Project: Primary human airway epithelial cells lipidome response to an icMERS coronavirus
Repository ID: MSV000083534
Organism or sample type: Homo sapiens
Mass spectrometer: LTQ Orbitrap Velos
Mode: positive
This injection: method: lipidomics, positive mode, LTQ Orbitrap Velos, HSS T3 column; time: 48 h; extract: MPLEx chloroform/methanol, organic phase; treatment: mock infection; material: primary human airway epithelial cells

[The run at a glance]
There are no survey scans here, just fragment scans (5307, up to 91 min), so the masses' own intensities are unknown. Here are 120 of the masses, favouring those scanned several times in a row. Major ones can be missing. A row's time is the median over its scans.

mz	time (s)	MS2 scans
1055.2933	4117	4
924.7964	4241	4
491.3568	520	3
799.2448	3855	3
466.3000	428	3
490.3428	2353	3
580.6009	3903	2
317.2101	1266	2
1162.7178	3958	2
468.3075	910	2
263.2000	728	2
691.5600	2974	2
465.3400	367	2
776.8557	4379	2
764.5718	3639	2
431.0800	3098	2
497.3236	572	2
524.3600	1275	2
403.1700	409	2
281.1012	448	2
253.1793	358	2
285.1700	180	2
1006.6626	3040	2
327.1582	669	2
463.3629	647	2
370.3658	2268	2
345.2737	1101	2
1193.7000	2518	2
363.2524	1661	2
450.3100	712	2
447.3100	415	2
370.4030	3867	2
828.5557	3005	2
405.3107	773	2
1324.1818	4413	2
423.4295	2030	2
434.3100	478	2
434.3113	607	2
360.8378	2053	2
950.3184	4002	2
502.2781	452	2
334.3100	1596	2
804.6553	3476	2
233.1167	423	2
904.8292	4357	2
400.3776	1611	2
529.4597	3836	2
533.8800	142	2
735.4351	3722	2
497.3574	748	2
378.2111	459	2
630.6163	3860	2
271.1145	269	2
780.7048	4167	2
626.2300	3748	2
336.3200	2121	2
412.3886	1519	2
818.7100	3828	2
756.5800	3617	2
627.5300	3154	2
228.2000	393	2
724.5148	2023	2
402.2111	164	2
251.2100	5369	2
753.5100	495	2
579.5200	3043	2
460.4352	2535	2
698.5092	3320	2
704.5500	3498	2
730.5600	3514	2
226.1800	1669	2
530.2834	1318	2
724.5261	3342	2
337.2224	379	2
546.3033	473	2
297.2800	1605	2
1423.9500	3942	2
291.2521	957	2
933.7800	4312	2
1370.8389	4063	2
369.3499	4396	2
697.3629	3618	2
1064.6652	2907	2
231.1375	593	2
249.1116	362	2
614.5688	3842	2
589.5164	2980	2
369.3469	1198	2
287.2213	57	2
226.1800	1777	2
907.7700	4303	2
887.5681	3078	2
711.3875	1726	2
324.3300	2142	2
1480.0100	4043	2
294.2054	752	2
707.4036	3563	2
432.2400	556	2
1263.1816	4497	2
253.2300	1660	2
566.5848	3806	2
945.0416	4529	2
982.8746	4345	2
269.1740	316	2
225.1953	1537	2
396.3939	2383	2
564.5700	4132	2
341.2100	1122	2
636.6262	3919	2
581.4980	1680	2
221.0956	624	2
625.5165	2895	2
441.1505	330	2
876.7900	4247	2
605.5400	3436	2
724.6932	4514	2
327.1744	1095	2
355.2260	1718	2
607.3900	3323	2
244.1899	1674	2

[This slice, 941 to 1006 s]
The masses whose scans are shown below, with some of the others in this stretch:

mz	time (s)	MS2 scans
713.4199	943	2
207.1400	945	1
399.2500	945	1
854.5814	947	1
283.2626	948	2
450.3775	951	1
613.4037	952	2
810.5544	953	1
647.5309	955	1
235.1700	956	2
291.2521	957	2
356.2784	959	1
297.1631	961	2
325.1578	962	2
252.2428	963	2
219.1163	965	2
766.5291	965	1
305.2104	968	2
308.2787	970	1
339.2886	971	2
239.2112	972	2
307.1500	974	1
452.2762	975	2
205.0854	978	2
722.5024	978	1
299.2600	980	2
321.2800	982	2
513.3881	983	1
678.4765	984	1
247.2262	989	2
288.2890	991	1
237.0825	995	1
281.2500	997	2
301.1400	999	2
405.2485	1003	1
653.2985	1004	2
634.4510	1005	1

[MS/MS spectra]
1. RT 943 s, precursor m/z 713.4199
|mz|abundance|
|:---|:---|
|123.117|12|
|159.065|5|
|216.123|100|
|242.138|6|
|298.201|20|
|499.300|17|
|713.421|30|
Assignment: Small ions: 123.117 C9H15+. Tentative formulas, best first: C36H61N2O12+ 0.22. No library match.

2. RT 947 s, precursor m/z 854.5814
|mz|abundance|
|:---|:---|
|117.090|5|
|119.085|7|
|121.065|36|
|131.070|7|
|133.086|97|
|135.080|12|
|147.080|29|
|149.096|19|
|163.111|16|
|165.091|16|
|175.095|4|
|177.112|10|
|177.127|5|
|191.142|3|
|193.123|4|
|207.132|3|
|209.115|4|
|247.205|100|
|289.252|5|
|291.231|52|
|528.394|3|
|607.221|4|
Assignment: Tentatively CCCCCCCCCc1ccc(OCCOCCOCCOCCOCCOCCOCCOCCOCCOCCOCCOCCOCCOCCO)cc1 or a related isomer (C43H80O15, [M+NH4]+). Confidence 0.51.
Annotated peaks: 117.090 = C6H13O2+ | 119.085 = C9H11+ | 121.065 = C8H9O+ | 131.070 = C6H11O3+ | 133.086 = C6H13O3+ | 135.080 = C9H11O+ | 147.080 = C10H11O+ | 149.096 = C10H13O+ | 163.111 = C11H15O+ | 165.091 = C10H13O2+ | 177.112 = C8H17O4+ | 177.127 = C12H17O+ | 247.205 = C17H27O+ | 289.252 = C20H33O+ | 291.231 = C19H31O2+
Possible structures for C43H80O15 [M+NH4]+ (probability): CCCCCCCCCc1ccc(OCCOCCOCCOCCOCCOCCOCCOCCOCCOCCOCCOCCOCCOCCO)cc1: 0.20 | CCC(C)CCC(CC)c1ccc(OCCOCCOCCOCCOCCOCCOCCOCCOCCOCCOCCOCCOCCOCCO)cc1: 0.04 | CCCCCCC(C)(C)c1ccc(OCCOCCOCCOCCOCCOCCOCCOCCOCCOCCOCCOCCOCCOCCO)cc1: 0.03 | none of these: 0.73

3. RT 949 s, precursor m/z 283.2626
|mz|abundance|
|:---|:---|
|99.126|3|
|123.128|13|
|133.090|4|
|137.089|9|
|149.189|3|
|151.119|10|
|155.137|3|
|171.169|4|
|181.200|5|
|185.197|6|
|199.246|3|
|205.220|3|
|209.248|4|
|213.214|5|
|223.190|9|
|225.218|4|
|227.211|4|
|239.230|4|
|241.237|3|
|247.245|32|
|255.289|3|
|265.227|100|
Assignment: Composition C18H35O2+; not identified further. This scan alone may not settle the call. Some main peaks are unassigned, so the spectrum may be mixed.

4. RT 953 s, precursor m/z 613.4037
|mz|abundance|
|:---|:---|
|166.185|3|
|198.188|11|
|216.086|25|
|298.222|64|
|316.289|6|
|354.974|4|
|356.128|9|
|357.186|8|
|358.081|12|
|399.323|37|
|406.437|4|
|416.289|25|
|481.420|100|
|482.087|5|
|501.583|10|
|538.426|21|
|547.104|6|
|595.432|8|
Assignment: Ion formula probably C32H57N2O9+. This scan alone may not settle the call. Some main peaks are unassigned, so the spectrum may be mixed.

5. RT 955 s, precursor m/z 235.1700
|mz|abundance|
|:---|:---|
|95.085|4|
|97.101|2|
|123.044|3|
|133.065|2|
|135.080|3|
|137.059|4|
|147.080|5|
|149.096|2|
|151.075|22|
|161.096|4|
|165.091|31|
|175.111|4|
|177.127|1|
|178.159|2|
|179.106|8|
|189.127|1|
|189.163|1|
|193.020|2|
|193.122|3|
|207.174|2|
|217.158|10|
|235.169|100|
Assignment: Likely formula C15H22O2 ([M+H]+, ion C15H23O2+). Confidence 0.97.
Annotated peaks: 95.085 = C7H11+ | 97.101 = C7H13+ | 123.044 = C7H7O2+ | 133.065 = C9H9O+ | 135.080 = C9H11O+ | 137.059 = C8H9O2+ loss of C7H14 | 147.080 = C10H11O+ loss of C5H12O | 149.096 = C10H13O+ loss of C5H10O | 151.075 = C9H11O2+ loss of C6H12 | 161.096 = C11H13O+ loss of C4H10O | 165.091 = C10H13O2+ loss of C5H10 | 175.111 = C12H15O+ loss of C3H8O | 179.106 = C11H15O2+ loss of C4H8 | 189.127 = C13H17O+ loss of C2H6O | 189.163 = C14H21+ loss of CH2O2 | 193.122 = C12H17O2+ loss of C3H6 | 207.174 = C14H23O+ loss of CO | 217.158 = C15H21O+ loss of H2O | 235.169 = C15H23O2+ precursor

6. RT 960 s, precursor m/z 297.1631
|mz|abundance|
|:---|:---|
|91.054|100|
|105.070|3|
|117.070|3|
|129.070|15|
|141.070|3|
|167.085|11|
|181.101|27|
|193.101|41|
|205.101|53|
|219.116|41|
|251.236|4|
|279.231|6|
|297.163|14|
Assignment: Composition C23H21+; not identified further. Confidence 0.94.
Annotated peaks: 91.054 = C7H7+ | 129.070 = C10H9+ | 167.085 = C13H11+ | 181.101 = C14H13+ | 193.101 = C15H13+ | 205.101 = C16H13+ loss of C7H8 | 219.116 = C17H15+ loss of C6H6 | 297.163 = C23H21+ precursor

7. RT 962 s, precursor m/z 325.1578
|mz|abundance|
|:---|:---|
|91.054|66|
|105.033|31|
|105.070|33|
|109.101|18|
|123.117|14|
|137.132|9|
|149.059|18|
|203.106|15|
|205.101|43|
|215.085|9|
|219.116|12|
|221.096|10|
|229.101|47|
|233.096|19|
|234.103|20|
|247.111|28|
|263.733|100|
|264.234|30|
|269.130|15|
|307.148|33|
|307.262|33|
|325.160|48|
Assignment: Ion formula probably C24H21O+. Confidence 0.78.
Annotated peaks: 91.054 = C7H7+ | 105.033 = C7H5O+ | 105.070 = C8H9+ | 109.101 = C8H13+ | 205.101 = C16H13+ | 215.085 = C17H11+ | 219.116 = C17H15+ | 221.096 = C16H13O+ | 229.101 = C18H13+ loss of C6H8O | 233.096 = C17H13O+ loss of C7H8 | 234.103 = C17H14O+• | 247.111 = C18H15O+ loss of C6H6 | 307.148 = C24H19+ loss of H2O | 325.160 = C24H21O+ precursor

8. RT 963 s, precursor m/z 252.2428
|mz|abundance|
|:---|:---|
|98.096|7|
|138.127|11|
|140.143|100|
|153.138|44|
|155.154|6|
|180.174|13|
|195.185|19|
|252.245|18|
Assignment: Likely formula C15H29N3 ([M+H]+, ion C15H30N3+). Confidence 0.98.
Annotated peaks: 98.096 = C6H12N+ | 138.127 = C9H16N+ | 140.143 = C9H18N+ | 153.138 = C9H17N2+ loss of C6H13N | 155.154 = C9H19N2+ loss of C6H11N | 180.174 = C12H22N+ loss of C3H8N2 | 195.185 = C12H23N2+ loss of C3H7N | 252.245 = C15H30N3+ precursor

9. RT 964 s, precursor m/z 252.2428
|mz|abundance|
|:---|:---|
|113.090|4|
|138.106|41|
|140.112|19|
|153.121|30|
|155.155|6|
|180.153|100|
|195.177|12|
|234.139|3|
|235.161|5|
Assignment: Composition C15H30N3+; not identified further. This scan alone may not settle the call. Some main peaks are unassigned, so the spectrum may be mixed.

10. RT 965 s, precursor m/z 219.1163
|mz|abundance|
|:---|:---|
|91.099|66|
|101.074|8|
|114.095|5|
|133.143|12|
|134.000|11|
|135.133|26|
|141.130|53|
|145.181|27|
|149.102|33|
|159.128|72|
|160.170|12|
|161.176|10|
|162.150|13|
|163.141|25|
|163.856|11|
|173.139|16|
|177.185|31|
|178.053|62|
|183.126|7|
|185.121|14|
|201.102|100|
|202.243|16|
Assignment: Formula: undetermined. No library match.

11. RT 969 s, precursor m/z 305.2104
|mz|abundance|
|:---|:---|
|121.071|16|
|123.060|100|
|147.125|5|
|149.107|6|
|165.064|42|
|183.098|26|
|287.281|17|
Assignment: Composition C19H29O3+; not identified further. This scan alone may not settle the call. Some main peaks are unassigned, so the spectrum may be mixed.

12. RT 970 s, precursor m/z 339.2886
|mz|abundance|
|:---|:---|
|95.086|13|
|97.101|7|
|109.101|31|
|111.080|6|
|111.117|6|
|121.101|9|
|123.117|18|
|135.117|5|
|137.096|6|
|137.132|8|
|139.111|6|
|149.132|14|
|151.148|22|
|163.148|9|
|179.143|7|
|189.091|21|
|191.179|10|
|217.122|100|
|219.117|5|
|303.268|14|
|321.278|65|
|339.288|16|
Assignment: Composition C21H39O3+; not identified further. Confidence 0.99.
Annotated peaks: 95.086 = C7H11+ | 97.101 = C7H13+ | 109.101 = C8H13+ | 111.080 = C7H11O+ | 111.117 = C8H15+ | 121.101 = C9H13+ | 123.117 = C9H15+ | 135.117 = C10H15+ | 137.096 = C9H13O+ | 137.132 = C10H17+ | 139.111 = C9H15O+ | 149.132 = C11H17+ | 151.148 = C11H19+ | 163.148 = C12H19+ | 179.143 = C12H19O+ | 191.179 = C14H23+ | 303.268 = C21H35O+ loss of 2 H2O | 321.278 = C21H37O2+ loss of H2O | 339.288 = C21H39O3+ precursor

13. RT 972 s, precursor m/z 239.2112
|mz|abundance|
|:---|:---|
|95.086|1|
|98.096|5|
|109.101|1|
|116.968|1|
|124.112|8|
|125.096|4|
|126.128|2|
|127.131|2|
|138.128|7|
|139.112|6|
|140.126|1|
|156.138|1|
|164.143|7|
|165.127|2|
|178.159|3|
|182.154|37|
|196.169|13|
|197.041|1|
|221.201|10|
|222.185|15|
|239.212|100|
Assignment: Likely formula C14H26N2O ([M+H]+, ion C14H27N2O+). Confidence 0.72.
Annotated peaks: 98.096 = C6H12N+ | 124.112 = C8H14N+ | 125.096 = C8H13O+ | 126.128 = C8H16N+ | 138.128 = C9H16N+ | 139.112 = C9H15O+ | 164.143 = C11H18N+ loss of C3H9NO | 165.127 = C11H17O+ loss of C3H10N2 | 178.159 = C12H20N+ loss of C2H7NO | 182.154 = C11H20NO+ loss of C3H7N | 196.169 = C12H22NO+ loss of C2H5N | 221.201 = C14H25N2+ loss of H2O | 222.185 = C14H24NO+ loss of NH3 | 239.212 = C14H27N2O+ precursor

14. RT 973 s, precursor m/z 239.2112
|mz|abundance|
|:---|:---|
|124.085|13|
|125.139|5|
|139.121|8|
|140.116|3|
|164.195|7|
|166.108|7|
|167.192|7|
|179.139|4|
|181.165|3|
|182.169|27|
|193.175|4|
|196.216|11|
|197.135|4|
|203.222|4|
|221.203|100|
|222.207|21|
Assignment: Composition C14H27N2O+; not identified further. This scan alone may not settle the call.

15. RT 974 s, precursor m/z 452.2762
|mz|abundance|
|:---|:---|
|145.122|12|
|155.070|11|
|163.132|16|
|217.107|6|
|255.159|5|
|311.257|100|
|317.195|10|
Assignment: Lipid: LPE 16:1 (C21H42NO7P, [M+H]+).
Annotated peaks: 145.122 = C8H17O2+ | 155.070 = C8H11O3+ | 163.132 = C8H19O3+ | 255.159 = C14H23O4+ | 311.257 = C19H35O3+

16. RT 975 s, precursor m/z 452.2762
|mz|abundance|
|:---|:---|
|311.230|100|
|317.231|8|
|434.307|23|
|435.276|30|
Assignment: Composition C21H43NO7P+; not identified further. This scan alone may not settle the call.

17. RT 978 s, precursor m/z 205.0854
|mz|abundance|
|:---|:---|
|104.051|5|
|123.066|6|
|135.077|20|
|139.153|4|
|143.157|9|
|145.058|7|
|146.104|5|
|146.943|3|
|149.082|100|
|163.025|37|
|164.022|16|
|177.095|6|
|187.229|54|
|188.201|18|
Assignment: Ion formula probably C12H13O3+. This scan alone may not settle the call. Some main peaks are unassigned, so the spectrum may be mixed.

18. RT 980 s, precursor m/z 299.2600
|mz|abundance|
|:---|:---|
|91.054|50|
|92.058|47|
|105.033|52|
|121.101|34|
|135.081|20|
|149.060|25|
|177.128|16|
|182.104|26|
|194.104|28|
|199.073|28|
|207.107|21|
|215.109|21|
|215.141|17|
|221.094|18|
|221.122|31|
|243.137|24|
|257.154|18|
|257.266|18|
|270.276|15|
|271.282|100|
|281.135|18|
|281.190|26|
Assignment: Small ions: 91.054 C7H7+. Formula: undetermined. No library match.

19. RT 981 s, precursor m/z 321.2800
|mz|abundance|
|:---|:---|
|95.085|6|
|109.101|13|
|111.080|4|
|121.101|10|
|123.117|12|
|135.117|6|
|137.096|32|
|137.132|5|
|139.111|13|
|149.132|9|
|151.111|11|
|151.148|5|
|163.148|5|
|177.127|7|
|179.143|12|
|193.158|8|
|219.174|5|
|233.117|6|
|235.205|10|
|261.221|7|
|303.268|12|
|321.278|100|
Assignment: Likely formula C21H36O2 ([M+H]+, ion C21H37O2+). Confidence 0.76.
Annotated peaks: 95.085 = C7H11+ | 109.101 = C8H13+ | 111.080 = C7H11O+ | 121.101 = C9H13+ | 123.117 = C9H15+ | 135.117 = C10H15+ | 137.096 = C9H13O+ | 137.132 = C10H17+ | 139.111 = C9H15O+ | 149.132 = C11H17+ | 151.111 = C10H15O+ | 151.148 = C11H19+ | 163.148 = C12H19+ | 177.127 = C12H17O+ | 179.143 = C12H19O+ | 193.158 = C13H21O+ | 219.174 = C15H23O+ | 235.205 = C16H27O+ loss of C5H10O | 261.221 = C18H29O+ loss of C3H8O | 303.268 = C21H35O+ loss of H2O | 321.278 = C21H37O2+ precursor

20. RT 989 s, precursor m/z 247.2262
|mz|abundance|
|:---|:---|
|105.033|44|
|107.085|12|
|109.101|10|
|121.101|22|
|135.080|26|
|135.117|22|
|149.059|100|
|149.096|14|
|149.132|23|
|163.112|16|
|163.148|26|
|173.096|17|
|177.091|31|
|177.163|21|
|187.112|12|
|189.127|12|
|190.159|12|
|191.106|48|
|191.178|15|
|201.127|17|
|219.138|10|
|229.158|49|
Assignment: Formula: undetermined. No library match.

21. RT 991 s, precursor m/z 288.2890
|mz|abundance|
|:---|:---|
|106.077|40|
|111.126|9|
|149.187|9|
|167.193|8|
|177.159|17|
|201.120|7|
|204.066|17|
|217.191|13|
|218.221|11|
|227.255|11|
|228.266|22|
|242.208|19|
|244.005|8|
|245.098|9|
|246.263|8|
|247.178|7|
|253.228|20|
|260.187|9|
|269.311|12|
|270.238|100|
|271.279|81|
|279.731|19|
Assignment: Ion formula probably C17H38NO2+. Some main peaks are unassigned, so the spectrum may be mixed.

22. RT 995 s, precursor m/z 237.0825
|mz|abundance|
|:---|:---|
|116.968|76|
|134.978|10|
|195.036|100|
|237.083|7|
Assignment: Likely inorganic or metal-containing ion. Confidence 0.93.

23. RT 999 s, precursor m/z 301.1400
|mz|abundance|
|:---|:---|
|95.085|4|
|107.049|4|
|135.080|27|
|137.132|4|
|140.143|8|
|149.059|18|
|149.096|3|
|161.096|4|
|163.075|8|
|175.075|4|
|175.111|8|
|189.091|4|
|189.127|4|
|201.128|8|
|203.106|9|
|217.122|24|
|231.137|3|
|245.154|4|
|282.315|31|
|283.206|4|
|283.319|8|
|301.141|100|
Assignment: Small ions: 149.096 C10H13O+, 140.143 C9H18N+, 137.132 C10H17+, 135.080 C9H11O+, 95.085 C7H11+. Formula: undetermined. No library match.

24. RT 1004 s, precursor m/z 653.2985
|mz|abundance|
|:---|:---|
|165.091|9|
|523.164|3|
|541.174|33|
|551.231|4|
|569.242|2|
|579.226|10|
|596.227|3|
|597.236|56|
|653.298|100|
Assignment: Mass differences fit C4H8 to 597.236. Tentative formulas, best first: C29H49O16+ 0.87. Top candidate: [M+H]+ of C29H48O16. If C29H49O16+: fragments: 597.236 C25H41O16+, 579.226 C25H39O15+, 551.231 C24H39O14+, 541.174 C21H33O16+, 523.164 C21H31O15+, 165.091 C10H13O2+. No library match.

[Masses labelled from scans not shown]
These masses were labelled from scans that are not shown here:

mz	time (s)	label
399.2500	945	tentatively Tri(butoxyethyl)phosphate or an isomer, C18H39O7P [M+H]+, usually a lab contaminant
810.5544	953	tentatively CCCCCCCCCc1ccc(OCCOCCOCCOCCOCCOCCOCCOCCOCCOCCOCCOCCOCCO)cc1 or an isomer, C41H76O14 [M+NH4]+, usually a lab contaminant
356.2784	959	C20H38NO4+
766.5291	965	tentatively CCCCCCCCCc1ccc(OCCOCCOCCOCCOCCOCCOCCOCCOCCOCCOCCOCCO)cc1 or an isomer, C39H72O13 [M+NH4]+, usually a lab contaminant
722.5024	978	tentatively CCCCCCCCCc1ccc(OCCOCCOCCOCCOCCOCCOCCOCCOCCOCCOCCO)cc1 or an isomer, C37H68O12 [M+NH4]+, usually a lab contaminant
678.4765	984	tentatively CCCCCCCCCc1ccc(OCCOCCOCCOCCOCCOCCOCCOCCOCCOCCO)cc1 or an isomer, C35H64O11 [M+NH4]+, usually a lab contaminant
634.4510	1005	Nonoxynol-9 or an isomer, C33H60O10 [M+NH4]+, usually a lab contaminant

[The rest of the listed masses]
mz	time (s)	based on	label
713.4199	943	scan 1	not assigned
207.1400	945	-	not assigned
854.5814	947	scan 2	tentatively CCCCCCCCCc1ccc(OCCOCCOCCOCCOCCOCCOCCOCCOCCOCCOCCOCCOCCOCCO)cc1 or an isomer, C43H80O15 [M+NH4]+, usually a lab contaminant
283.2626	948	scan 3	probably C18H35O2+ (the spectrum may be mixed)
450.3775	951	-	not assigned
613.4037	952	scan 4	tentatively C32H57N2O9+ (the spectrum may be mixed)
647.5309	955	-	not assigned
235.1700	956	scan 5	probably C15H22O2 [M+H]+
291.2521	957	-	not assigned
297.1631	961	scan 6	C23H21+
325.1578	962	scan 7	tentatively C24H21O+
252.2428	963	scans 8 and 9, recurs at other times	probably C15H29N3 [M+H]+ (perhaps background, or a peak's tail)
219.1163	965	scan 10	not assigned
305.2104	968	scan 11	probably C19H29O3+ (the spectrum may be mixed)
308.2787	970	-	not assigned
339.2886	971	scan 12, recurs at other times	C21H39O3+ (perhaps background, or a peak's tail)
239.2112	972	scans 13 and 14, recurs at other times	probably C14H26N2O [M+H]+ (perhaps background, or a peak's tail)
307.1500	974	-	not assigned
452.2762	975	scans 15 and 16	LPE 16:1, C21H42NO7P [M+H]+
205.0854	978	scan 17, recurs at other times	tentatively C12H13O3+ (the spectrum may be mixed) (perhaps background, or a peak's tail)
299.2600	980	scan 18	not assigned
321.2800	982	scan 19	probably C21H36O2 [M+H]+
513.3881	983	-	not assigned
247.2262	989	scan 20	not assigned
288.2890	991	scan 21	tentatively C17H38NO2+ (the spectrum may be mixed)
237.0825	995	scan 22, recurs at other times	probably an inorganic or metal-containing ion (perhaps background, or a peak's tail)
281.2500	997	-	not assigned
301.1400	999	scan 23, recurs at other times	not assigned (perhaps background, or a peak's tail)
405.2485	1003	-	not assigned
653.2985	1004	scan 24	not assigned